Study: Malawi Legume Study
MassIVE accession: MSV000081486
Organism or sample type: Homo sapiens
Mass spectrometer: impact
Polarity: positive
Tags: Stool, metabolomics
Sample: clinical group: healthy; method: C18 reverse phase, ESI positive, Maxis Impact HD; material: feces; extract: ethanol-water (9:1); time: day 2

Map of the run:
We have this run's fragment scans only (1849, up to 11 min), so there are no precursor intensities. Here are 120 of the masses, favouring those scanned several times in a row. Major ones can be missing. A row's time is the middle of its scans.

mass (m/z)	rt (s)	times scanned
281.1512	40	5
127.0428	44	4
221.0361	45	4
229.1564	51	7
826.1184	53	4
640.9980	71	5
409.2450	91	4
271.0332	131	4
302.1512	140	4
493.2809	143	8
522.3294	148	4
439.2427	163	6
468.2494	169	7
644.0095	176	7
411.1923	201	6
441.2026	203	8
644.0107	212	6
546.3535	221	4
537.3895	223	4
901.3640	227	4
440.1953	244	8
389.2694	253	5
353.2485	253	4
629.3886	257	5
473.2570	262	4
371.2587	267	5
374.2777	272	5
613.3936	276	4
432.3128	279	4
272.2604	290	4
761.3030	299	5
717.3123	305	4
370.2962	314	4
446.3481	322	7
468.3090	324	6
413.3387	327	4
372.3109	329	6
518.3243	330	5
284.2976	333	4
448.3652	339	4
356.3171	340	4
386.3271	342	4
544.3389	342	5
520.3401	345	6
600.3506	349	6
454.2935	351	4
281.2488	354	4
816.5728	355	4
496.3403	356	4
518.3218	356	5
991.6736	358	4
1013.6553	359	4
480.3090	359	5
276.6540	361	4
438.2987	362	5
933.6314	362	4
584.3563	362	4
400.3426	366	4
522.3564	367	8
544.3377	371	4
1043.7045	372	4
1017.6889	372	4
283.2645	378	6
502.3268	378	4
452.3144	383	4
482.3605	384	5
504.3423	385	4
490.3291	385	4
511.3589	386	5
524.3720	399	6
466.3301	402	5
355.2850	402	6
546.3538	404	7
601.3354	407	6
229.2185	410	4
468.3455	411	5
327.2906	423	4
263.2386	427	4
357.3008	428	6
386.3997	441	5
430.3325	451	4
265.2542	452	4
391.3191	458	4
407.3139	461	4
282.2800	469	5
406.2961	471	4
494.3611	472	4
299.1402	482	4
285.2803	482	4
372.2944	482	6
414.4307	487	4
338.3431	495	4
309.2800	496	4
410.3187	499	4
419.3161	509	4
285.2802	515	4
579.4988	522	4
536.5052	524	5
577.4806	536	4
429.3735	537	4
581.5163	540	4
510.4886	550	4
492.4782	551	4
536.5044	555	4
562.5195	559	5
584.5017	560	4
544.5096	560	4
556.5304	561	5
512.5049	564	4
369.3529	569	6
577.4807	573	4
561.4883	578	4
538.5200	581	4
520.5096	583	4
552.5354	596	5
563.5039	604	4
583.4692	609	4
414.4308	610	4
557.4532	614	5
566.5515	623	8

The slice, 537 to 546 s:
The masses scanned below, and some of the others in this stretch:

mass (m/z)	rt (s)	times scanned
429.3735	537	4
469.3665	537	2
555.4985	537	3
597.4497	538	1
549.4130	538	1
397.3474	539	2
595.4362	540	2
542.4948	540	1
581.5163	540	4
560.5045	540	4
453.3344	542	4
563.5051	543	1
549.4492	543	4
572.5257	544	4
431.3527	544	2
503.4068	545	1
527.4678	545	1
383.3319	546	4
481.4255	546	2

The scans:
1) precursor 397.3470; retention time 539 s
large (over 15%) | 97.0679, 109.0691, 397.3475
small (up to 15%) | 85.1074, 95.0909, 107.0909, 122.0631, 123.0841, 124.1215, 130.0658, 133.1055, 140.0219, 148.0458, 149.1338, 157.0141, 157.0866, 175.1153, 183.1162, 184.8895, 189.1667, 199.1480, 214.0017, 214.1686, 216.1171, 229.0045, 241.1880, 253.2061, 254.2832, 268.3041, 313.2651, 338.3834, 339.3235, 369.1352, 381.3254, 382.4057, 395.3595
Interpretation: Neutral losses: C5H7NO3 to 268.3041.

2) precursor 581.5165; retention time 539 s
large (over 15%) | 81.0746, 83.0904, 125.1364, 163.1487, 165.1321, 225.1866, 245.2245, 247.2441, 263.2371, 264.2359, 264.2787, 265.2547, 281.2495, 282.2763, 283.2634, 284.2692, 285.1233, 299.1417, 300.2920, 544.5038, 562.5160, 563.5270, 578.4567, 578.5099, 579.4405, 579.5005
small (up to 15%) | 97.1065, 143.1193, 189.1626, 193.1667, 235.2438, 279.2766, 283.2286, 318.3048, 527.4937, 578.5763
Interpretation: Best ion formula, uncertain: C36H69O5+.

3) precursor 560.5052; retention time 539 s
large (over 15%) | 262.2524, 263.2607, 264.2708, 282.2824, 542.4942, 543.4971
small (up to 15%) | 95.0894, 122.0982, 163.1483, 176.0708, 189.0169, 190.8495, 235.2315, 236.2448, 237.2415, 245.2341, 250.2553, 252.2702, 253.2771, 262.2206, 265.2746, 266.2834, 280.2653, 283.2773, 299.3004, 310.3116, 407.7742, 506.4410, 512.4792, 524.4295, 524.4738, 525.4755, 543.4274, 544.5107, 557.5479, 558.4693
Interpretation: Tentatively the lipid Cer 36:4;O2 (C36H65NO3, [M+H]+).
Peaks:
  250.2553 C17H32N+
  252.2702 C17H34N+
  262.2206 C17H28NO+
  262.2524 C18H32N+
  264.2708 C18H34N+
  266.2834 C18H36N+
  280.2653 C18H34NO+
  282.2824 C18H36NO+
  310.3116 C20H40NO+
  542.4942 C36H64NO2+

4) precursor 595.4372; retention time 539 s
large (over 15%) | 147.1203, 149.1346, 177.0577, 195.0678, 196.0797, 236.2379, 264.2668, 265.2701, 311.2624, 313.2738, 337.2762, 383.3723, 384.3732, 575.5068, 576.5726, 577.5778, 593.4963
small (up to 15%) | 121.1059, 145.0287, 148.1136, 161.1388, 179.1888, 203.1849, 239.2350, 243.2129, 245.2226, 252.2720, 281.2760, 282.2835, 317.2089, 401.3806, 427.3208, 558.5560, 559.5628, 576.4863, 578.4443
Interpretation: Best ion formula, uncertain: C38H59O5+. Some main peaks are unassigned, so the spectrum may be mixed.

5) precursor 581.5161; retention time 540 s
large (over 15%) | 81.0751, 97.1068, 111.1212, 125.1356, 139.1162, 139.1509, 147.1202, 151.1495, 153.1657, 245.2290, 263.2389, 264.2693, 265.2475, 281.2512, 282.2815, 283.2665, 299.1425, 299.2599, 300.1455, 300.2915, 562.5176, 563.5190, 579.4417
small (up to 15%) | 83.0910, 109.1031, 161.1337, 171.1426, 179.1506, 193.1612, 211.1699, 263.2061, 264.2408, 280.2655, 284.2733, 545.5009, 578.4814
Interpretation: Best ion formula, uncertain: C36H69O5+.

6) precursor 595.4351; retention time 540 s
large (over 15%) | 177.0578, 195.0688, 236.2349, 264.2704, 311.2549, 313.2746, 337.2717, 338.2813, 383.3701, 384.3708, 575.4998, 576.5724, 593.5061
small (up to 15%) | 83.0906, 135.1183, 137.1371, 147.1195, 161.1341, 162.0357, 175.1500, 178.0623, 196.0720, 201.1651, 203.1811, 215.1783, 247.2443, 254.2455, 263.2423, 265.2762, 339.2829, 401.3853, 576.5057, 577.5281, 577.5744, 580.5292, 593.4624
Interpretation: Unknown.

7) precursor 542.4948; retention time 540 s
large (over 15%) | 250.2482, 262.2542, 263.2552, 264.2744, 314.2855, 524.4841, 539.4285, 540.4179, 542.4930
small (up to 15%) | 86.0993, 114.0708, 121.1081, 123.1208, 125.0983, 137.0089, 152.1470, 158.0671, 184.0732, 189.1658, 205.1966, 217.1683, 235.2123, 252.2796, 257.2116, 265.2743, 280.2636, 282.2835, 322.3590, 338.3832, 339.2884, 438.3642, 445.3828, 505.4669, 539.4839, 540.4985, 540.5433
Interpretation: Elutes with scan 3, and the two masses fit one molecule, C36H65NO3, as [M+H]+ there and [M+H-H2O]+ here. That would make the ion C36H64NO2+.

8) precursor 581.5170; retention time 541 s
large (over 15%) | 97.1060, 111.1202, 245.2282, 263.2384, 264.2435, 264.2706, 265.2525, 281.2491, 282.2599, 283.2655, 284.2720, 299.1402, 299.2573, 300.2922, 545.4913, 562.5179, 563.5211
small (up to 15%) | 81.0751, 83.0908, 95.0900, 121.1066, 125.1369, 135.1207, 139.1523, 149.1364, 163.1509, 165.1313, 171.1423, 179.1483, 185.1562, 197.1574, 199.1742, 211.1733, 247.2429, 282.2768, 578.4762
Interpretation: Tentatively 12-[(Z,12R)-12-hydroxyoctadec-9-enoyl]oxyoctadecanoic acid, CCCCCCC(O)CC=CCCCCCCCC(=O)OC(CCCCCC)CCCCCCCCCCC(=O)O or a related isomer (C36H68O5, [M+H]+). Likely class: Fatty Acyls.
Peaks:
  185.1562 C11H21O2+
  245.2282 C18H29+
  247.2429 C18H31+
  263.2384 C18H31O+
  265.2525 C18H33O+
  281.2491 C18H33O2+
  283.2655 C18H35O2+
  299.2573 C18H35O3+
  545.4913 C36H65O3+
Ranked candidates for C36H68O5 [M+H]+:
  24% 12-[(Z,12R)-12-hydroxyoctadec-9-enoyl]oxyoctadecanoic acid, CCCCCCC(O)CC=CCCCCCCCC(=O)OC(CCCCCC)CCCCCCCCCCC(=O)O
  76% other

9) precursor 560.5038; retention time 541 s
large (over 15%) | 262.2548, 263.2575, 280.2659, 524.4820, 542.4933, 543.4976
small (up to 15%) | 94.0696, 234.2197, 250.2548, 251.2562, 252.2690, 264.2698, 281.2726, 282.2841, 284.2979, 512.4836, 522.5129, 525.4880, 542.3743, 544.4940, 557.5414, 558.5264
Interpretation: Tentatively the lipid Cer 36:4;O2 (C36H65NO3, [M+H]+).
Peaks:
  250.2548 C17H32N+
  262.2548 C18H32N+
  264.2698 C18H34N+
  280.2659 C18H34NO+
  524.4820 C36H62NO+
  542.4933 C36H64NO2+

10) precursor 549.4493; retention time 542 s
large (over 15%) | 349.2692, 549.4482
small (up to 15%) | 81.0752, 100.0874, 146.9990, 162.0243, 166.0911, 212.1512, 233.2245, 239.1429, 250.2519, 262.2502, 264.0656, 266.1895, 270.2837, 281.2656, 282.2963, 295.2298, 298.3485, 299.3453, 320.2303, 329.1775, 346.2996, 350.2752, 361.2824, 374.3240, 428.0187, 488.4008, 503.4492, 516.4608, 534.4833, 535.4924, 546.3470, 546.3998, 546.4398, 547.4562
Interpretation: Best ion formula, uncertain: C32H62NaO5+. This ion alone may not settle the call.

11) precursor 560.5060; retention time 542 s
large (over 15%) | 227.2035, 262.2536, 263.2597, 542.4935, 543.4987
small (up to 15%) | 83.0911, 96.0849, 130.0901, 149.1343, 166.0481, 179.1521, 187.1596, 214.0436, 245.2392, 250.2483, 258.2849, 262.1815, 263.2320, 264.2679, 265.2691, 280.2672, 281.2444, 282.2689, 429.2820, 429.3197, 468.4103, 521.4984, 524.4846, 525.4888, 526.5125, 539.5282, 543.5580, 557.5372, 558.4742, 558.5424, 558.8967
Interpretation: Likely the lipid Cer 36:4;O2 (C36H65NO3, [M+H]+).
Peaks:
  227.2035 C14H27O2+
  262.2536 C18H32N+
  264.2679 C18H34N+
  280.2672 C18H34NO+
  521.4984 C34H65O3+
  524.4846 C36H62NO+
  542.4935 C36H64NO2+

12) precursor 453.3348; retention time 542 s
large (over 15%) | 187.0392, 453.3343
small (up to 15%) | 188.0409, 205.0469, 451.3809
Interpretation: Best ion formula, uncertain: C28H46NaO3+.

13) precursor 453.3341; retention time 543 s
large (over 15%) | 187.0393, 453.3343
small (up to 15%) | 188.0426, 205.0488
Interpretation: Best ion formula, uncertain: C28H46NaO3+.

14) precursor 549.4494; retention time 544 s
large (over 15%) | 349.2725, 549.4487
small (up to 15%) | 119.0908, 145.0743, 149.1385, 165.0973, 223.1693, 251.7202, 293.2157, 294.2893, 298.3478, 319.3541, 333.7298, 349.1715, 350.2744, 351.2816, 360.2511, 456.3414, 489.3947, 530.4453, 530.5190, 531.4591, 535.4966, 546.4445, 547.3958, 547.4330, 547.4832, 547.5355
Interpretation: Best ion formula, uncertain: C32H62NaO5+.
Peaks:
  349.2725 C20H38NaO3+
  549.4487 C32H62NaO5+ precursor

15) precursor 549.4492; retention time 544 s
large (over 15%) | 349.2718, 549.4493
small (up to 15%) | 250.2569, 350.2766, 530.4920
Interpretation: Best ion formula, uncertain: C32H62NaO5+.
Peaks:
  349.2718 C20H38NaO3+
  549.4493 C32H62NaO5+ precursor

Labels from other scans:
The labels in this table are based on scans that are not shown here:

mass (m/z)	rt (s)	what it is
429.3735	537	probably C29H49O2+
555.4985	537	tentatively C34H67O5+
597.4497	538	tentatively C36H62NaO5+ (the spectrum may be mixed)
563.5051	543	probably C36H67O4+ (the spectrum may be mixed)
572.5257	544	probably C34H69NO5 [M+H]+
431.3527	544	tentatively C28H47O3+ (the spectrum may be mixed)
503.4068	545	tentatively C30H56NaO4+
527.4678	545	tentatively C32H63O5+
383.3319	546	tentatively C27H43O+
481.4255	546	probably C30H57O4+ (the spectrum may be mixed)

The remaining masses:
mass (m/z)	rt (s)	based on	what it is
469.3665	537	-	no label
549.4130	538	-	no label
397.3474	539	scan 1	no label
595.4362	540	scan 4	tentatively C38H59O5+ (the spectrum may be mixed)
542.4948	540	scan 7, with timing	probably [M+H-H2O]+ of the molecule that gives 560.5045 (likely Cer 36:4;O2)
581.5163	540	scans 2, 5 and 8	tentatively 12-[(Z,12R)-12-hydroxyoctadec-9-enoyl]oxyoctadecanoic acid or an isomer, C36H68O5 [M+H]+
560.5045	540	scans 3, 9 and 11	likely Cer 36:4;O2, C36H65NO3 [M+H]+
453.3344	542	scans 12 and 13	tentatively C28H46NaO3+
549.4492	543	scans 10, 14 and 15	tentatively C32H62NaO5+

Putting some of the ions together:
- At 540 s, 2 masses probably come from one molecule, likely Cer 36:4;O2 (C36H65NO3): 560.5045 [M+H]+ and 542.4948 [M+H-H2O]+.